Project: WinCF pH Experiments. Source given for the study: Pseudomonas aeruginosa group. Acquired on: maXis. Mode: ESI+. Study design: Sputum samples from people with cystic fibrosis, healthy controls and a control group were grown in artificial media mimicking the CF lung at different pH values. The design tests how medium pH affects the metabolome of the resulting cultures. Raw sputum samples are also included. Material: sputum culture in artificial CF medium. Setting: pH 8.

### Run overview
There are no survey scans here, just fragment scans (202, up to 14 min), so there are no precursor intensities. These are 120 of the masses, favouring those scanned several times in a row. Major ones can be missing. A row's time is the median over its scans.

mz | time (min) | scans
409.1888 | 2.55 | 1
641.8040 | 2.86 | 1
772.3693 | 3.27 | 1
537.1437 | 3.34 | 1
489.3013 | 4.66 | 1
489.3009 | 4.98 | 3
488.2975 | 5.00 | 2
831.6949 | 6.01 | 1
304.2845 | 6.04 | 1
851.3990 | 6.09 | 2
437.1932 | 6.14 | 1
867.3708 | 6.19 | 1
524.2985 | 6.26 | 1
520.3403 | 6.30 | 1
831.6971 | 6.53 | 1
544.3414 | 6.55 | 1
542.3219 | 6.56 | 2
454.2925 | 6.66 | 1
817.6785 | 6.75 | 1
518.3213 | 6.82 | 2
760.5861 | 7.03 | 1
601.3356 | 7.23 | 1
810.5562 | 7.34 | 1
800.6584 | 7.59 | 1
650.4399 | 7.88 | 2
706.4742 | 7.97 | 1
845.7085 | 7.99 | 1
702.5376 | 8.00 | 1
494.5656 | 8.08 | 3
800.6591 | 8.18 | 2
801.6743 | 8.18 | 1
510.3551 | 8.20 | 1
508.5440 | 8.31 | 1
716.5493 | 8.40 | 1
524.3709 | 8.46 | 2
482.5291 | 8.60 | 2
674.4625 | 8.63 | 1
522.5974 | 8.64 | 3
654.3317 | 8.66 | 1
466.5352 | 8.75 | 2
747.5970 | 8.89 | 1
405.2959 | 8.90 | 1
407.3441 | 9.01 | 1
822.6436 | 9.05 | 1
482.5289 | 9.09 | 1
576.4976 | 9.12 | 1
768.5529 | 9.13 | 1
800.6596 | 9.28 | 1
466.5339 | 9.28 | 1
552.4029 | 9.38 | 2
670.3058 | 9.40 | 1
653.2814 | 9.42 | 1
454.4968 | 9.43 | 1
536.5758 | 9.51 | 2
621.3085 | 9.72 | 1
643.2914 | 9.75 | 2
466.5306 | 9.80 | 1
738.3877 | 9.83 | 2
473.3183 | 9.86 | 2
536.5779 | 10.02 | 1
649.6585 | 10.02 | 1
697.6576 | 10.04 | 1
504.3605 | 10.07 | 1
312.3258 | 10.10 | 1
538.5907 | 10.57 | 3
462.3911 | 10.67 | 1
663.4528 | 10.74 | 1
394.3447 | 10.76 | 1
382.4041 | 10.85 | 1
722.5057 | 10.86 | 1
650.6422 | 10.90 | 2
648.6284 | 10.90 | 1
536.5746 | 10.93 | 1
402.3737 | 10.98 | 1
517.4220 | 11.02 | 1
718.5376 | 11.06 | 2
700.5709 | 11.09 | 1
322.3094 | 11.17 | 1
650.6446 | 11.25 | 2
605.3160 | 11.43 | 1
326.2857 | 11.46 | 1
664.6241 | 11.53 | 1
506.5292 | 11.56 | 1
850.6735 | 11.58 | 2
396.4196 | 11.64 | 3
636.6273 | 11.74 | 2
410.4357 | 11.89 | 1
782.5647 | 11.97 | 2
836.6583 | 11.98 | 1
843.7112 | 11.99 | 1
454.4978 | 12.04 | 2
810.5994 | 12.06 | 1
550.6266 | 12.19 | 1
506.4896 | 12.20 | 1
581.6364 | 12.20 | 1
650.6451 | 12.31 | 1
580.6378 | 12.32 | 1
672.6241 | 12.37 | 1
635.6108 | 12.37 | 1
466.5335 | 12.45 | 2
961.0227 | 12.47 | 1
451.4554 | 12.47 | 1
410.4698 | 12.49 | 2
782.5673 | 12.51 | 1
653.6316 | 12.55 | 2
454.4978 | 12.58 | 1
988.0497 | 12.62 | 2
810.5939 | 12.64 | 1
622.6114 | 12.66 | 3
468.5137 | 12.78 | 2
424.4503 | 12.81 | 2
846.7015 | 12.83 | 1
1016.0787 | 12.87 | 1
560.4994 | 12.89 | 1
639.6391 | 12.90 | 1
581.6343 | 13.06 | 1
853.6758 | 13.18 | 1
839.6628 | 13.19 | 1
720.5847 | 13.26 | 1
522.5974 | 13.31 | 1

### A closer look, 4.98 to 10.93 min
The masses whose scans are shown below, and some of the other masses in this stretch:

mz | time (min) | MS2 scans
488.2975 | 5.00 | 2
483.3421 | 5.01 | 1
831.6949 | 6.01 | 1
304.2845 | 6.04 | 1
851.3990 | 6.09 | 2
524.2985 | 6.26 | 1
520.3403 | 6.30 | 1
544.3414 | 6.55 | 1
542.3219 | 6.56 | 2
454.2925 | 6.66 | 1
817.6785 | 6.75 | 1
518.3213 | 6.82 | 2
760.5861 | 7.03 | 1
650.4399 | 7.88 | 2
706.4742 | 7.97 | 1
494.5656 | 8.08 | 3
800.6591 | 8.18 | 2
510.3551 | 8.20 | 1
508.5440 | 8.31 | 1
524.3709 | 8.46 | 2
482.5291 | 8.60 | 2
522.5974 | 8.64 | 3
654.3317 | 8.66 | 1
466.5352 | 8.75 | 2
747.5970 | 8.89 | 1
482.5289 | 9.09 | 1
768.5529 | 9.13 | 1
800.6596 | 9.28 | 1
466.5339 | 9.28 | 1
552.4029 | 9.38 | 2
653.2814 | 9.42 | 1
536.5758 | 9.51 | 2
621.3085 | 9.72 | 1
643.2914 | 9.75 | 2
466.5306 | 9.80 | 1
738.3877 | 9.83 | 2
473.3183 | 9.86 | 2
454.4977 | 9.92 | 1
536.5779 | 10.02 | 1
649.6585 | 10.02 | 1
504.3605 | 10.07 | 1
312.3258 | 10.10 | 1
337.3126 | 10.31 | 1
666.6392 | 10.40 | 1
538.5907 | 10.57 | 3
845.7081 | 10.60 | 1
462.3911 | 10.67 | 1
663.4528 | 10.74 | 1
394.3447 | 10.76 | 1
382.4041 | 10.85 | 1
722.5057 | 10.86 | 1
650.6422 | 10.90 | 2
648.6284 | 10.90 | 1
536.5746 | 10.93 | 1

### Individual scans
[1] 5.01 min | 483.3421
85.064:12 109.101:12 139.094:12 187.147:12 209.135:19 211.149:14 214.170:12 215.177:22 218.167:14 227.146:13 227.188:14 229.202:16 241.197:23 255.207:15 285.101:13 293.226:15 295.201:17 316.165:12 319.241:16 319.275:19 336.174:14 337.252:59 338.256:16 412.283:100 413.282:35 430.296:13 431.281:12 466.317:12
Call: [M+NH4]+ of C26H43NO6: glycocholic acid, CC(CCC(=O)NCC(=O)O)C1CCC2C3C(O)CC4CC(O)CCC4(C)C3CC(O)C12C, or an isomer much like it. Confidence 0.95. Likely class: Steroids and steroid derivatives.
Peak formulas, by exact mass:
- m/z 85.064 C5H9O+
- m/z 109.101 C8H13+
- m/z 187.147 C14H19+
- m/z 211.149 C16H19+
- m/z 214.170 C16H22+•
- m/z 218.167 C15H22O+•
- m/z 255.207 C14H27N2O2+
- m/z 295.201 C16H27N2O3+
- m/z 319.241 C24H31+
- m/z 319.275 C20H35N2O+
- m/z 337.252 C24H33O+
- m/z 412.283 C26H38NO3+
- m/z 413.282 C25H37N2O3+
- m/z 430.296 C26H40NO4+ (2 H2O + NH3 lost)
- m/z 466.317 C26H44NO6+ (NH3 lost)
Possible structures for C26H43NO6 [M+NH4]+ (probability):
- 0.45 glycocholic acid, CC(CCC(=O)NCC(=O)O)C1CCC2C3C(O)CC4CC(O)CCC4(C)C3CC(O)C12C
- 0.08 glycohyocholic acid, CC(CCC(=O)NCC(=O)O)C1CCC2C3C(O)C(O)C4CC(O)CCC4(C)C3CCC12C
- 0.07 CC(CCC(=O)NCC(=O)O)C1CCC2C3CC(O)C4CC(O)CCC4(C)C3CC(O)C12C
- 0.05 CC(CCC=O)C1CCC2C3C(O)CC4CC(O)(NCC(=O)O)CCC4(C)C3CC(O)C12C
- 0.35 something else

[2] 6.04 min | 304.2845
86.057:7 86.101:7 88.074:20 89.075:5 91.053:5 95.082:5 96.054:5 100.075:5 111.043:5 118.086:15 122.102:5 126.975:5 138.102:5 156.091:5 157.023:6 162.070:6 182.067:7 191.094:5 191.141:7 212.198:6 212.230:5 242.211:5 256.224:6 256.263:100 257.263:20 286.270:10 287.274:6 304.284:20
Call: Ion formula C17H38NO3+; adduct and structure open. Confidence 0.94.
Peak formulas, by exact mass:
- m/z 91.053 C7H7+
- m/z 100.075 C5H10NO+
- m/z 118.086 C5H12NO2+
- m/z 242.211 C14H28NO2+
- m/z 256.263 C16H34NO+ (CH4O2 lost)
- m/z 304.284 precursor

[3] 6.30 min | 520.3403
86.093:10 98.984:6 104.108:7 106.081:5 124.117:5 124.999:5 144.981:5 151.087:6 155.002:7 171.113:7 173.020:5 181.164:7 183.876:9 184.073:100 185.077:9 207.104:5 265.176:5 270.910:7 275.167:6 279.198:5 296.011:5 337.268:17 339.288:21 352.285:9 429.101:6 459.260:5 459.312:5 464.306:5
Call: Fragments are those of a lysophosphatidylcholine. Mass fits LPC 18:2, C26H50NO7P, as [M+H]+.
Peak formulas, by exact mass:
- m/z 98.984 H4O4P+
- m/z 124.999 C2H6O4P+
- m/z 339.288 C21H39O3+
- m/z 352.285 C21H38NO3+

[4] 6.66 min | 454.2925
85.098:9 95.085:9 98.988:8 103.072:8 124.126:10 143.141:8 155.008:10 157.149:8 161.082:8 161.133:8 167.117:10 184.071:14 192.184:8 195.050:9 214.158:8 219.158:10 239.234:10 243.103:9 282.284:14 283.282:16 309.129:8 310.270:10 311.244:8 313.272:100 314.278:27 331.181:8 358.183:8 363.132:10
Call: Ion formula C21H45NO7P+; adduct and structure open. Confidence 0.98. Likely class: Glycerophospholipids.
Peak formulas, by exact mass:
- m/z 95.085 C7H11+
- m/z 161.133 C12H17+
- m/z 214.158 C15H20N+
- m/z 219.158 C11H23O4+
- m/z 313.272 C19H37O3+

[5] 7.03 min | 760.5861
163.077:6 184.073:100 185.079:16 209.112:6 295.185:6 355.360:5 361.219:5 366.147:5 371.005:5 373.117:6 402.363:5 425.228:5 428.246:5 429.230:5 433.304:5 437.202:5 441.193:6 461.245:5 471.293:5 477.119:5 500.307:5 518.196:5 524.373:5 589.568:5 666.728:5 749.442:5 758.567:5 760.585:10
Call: Fragments are those of a phosphatidylcholine. Mass fits PC 34:1, C42H82NO8P, as [M+H]+.
Peak formulas, by exact mass:
- m/z 185.079 C9H13O4+
- m/z 425.228 C19H38O8P+
- m/z 524.373 C26H55NO7P+
- m/z 589.568 C36H78O3P+
- m/z 760.585 precursor

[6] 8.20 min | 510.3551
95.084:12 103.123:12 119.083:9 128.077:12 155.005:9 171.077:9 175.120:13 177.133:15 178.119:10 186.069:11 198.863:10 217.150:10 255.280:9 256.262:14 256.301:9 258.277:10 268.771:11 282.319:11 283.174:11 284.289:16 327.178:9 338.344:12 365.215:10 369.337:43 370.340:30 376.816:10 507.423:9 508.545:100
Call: Fragments are those of a lysophosphatidylethanolamine. Mass fits LPE 20:0, C25H52NO7P, as [M+H]+.
Peak formulas, by exact mass:
- m/z 171.077 C5H16O4P+
- m/z 256.262 C16H34NO+
- m/z 256.301 C17H38N+
- m/z 369.337 C23H45O3+

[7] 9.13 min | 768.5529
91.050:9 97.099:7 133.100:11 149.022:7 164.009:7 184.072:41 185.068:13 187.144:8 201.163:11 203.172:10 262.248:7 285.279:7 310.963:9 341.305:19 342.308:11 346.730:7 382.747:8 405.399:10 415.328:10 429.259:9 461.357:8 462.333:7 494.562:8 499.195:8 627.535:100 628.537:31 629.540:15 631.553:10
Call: Ion formula C43H79NO8P+; adduct and structure open. Confidence 0.98. Likely class: Glycerophospholipids.
Peak formulas, by exact mass:
- m/z 149.022 C8H5O3+
- m/z 185.068 C8H11NO4+•
- m/z 201.163 C15H21+
- m/z 285.279 C18H37O2+
- m/z 341.305 C21H41O3+
- m/z 429.259 C19H42O8P+
- m/z 462.333 C24H49NO5P+
- m/z 494.562 C34H72N+
- m/z 627.535 C41H71O4+

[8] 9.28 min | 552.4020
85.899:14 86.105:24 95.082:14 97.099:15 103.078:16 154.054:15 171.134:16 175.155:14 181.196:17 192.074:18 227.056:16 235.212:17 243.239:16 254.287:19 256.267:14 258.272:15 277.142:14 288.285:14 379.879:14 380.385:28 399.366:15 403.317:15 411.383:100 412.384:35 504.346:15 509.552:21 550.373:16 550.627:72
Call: LPE 23:0, C28H58NO7P, [M+H]+; lysophosphatidylethanolamine by its class-specific fragments.
Peak formulas, by exact mass:
- m/z 277.142 C16H21O4+
- m/z 411.383 C26H51O3+
- m/z 504.346 C26H51NO6P+

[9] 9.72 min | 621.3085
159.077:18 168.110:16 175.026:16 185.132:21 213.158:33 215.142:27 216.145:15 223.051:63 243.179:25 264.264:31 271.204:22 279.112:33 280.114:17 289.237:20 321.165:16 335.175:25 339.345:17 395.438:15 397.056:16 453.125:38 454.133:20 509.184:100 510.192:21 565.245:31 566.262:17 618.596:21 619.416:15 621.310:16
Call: Ion formula C33H51O7P2+; adduct and structure open. A better scan would help confirm this.

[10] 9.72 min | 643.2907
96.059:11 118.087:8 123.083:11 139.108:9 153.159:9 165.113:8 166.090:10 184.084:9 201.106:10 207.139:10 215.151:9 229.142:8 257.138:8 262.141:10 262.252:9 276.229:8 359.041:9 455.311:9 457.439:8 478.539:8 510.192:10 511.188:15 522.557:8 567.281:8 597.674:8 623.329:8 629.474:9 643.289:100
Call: Tentative composition C33H50NaO7P2+. Another ion of the same compound would help confirm this.

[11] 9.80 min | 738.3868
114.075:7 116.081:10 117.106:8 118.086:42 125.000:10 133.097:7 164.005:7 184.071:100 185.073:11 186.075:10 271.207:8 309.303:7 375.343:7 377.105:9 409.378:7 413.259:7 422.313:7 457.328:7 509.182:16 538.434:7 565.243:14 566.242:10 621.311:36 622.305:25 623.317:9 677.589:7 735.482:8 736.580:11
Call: Fragments with one fitting formula: 118.086 C5H12NO2+, 116.081 C4H10N3O+.

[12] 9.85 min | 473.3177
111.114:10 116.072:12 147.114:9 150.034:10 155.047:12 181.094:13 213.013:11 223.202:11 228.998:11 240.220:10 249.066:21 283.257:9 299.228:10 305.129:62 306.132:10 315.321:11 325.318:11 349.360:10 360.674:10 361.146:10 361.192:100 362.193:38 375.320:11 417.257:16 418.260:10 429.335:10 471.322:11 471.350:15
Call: Tentative composition C29H46O3P+. A better scan would help confirm this.

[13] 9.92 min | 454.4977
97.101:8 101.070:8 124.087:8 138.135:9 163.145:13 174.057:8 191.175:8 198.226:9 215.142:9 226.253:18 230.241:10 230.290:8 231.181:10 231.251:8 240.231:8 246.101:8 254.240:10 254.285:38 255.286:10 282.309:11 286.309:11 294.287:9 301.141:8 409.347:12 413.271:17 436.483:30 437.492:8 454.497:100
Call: Tentative composition C30H64NO+.

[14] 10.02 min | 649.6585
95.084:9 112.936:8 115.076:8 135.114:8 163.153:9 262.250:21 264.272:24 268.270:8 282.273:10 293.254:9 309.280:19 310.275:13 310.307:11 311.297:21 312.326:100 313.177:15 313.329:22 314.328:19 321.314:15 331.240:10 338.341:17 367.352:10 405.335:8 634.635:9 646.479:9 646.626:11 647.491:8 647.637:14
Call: Fragments with one fitting formula: 115.076 C6H11O2+. Tentative formulas, best first: C42H85N2O2+ 0.12.

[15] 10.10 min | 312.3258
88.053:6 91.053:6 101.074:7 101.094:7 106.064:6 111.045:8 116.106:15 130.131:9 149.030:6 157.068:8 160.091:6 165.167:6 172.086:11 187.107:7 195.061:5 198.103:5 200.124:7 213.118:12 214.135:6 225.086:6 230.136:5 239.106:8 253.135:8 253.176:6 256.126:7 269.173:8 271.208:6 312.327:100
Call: Tentative composition C20H42NO+.

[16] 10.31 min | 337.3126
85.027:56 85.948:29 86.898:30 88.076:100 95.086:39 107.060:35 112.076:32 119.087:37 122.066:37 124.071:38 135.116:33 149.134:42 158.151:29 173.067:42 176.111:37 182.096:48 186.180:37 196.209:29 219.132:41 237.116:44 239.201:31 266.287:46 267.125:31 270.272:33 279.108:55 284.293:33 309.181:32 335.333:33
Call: Tentative composition C22H41O2+. A better scan would help confirm this. Some main peaks are unassigned, so the spectrum may be mixed.

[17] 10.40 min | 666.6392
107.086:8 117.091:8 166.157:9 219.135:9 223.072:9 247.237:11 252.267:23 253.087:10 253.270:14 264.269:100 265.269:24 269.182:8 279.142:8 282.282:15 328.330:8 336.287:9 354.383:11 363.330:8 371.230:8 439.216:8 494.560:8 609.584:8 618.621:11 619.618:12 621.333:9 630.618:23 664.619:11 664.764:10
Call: Likely the lipid Cer 42:1;O3 (C42H83NO4, [M+H]+). Confidence 0.74.
Peak formulas, by exact mass:
- m/z 107.086 C8H11+
- m/z 117.091 C6H13O2+
- m/z 252.267 C17H34N+
- m/z 264.269 C18H34N+
- m/z 336.287 C21H38NO2+
- m/z 618.621 C41H80NO2+ (CH4O2 lost)
- m/z 630.618 C42H80NO2+ (2 H2O lost)

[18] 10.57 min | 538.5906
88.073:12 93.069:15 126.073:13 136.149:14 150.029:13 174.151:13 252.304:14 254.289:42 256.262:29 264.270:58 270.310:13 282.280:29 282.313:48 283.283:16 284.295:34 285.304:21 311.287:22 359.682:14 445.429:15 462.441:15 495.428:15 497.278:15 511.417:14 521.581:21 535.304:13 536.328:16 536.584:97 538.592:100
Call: Tentative composition C36H76NO+. A better scan would help confirm this. Some main peaks are unassigned, so the spectrum may be mixed.

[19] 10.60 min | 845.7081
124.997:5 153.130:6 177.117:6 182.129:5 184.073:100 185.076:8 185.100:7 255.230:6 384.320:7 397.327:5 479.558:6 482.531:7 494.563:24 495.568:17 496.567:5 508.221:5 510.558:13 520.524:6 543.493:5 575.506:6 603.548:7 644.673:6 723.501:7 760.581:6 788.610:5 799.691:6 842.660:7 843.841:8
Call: Likely the lipid PC O-40:2 (C48H94NO7P, [M+NH4]+). Confidence 0.74.
Peak formulas, by exact mass:
- m/z 124.997 C4HN2O3+
- m/z 255.230 C16H31O2+
- m/z 482.531 C32H68NO+
- m/z 494.563 C34H72N+
- m/z 510.558 C34H72NO+
- m/z 603.548 C36H76O4P+
- m/z 644.673 C44H86NO+

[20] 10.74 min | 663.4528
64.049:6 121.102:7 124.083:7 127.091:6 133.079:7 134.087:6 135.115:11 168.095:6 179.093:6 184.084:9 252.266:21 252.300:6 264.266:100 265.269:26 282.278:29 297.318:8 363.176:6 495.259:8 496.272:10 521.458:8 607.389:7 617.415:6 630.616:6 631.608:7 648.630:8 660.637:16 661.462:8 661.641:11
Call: Ion formula C42H64O4P+; adduct and structure open. A better scan would help confirm this. Some main peaks are unassigned, so the spectrum may be mixed.

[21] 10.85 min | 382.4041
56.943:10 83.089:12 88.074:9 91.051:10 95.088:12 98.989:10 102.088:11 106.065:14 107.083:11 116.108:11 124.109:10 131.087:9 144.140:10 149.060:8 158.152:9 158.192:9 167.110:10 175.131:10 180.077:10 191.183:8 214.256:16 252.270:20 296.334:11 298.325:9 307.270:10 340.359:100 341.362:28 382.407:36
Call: Tentative composition C25H52NO+.

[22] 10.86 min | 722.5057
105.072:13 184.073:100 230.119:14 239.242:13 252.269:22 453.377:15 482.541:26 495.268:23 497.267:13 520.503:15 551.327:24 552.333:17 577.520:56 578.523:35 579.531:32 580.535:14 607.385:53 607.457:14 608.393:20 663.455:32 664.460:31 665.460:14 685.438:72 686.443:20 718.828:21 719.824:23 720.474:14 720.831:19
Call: Tentative composition C39H74NNaO7P+. Another ion of the same compound would help confirm this.

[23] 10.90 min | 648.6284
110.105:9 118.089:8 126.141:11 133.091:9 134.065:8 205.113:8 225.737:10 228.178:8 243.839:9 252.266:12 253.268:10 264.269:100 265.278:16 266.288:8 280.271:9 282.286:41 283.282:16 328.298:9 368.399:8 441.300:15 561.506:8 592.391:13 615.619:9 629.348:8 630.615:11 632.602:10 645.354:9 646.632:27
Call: Likely the lipid Cer 42:2;O2 (C42H81NO3, [M+H]+).

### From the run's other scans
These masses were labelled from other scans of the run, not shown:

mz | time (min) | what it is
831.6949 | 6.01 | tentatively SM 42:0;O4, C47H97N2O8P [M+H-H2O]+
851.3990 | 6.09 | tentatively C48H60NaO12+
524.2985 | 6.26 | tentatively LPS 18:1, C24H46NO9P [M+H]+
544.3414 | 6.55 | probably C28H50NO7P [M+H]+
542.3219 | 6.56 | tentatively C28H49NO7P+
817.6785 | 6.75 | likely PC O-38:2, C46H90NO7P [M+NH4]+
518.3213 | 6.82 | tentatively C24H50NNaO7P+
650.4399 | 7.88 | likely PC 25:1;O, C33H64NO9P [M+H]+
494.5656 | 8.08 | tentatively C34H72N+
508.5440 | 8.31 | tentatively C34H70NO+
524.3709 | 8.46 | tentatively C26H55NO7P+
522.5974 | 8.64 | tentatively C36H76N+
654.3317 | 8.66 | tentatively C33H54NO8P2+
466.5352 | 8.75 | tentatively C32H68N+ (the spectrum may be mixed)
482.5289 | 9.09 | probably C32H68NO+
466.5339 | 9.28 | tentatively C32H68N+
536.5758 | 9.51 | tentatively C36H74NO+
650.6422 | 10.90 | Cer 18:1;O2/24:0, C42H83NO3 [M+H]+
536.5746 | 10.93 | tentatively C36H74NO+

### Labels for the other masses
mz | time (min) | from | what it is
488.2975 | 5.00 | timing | probably [M+Na]+ of the molecule that gives 483.3421 (glycocholic acid or an isomer)
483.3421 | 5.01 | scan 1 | glycocholic acid or an isomer, C26H43NO6 [M+NH4]+
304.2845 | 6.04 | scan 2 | C17H38NO3+
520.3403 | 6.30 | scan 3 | LPC 18:2, C26H50NO7P [M+H]+
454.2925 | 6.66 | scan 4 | C21H45NO7P+
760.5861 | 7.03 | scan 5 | PC 34:1, C42H82NO8P [M+H]+
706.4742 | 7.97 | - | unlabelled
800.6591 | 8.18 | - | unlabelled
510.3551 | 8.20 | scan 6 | LPE 20:0, C25H52NO7P [M+H]+
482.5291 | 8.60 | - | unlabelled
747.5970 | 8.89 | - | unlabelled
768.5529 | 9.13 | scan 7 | C43H79NO8P+
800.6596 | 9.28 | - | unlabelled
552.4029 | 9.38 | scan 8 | LPE 23:0, C28H58NO7P [M+H]+
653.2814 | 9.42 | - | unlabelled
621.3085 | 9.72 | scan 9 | probably C33H51O7P2+
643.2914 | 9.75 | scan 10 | tentatively C33H50NaO7P2+
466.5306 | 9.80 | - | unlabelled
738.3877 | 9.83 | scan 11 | unlabelled
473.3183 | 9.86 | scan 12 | tentatively C29H46O3P+
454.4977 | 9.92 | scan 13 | tentatively C30H64NO+
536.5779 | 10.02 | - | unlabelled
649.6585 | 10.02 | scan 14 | unlabelled
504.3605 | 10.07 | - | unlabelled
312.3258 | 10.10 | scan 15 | tentatively C20H42NO+
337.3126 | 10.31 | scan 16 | tentatively C22H41O2+ (the spectrum may be mixed)
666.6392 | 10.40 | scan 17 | likely Cer 42:1;O3, C42H83NO4 [M+H]+
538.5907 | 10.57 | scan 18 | tentatively C36H76NO+ (the spectrum may be mixed)
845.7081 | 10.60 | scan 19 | likely PC O-40:2, C48H94NO7P [M+NH4]+
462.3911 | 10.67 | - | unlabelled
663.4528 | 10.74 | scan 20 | probably C42H64O4P+ (the spectrum may be mixed)
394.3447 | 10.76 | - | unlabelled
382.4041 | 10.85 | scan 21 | tentatively C25H52NO+
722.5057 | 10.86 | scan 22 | tentatively C39H74NNaO7P+
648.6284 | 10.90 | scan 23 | likely Cer 42:2;O2, C42H81NO3 [M+H]+

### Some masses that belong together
- At 5.01 min, 2 masses probably come from one molecule, glycocholic acid or an isomer (C26H43NO6): 483.3421 [M+NH4]+ and 488.2975 [M+Na]+.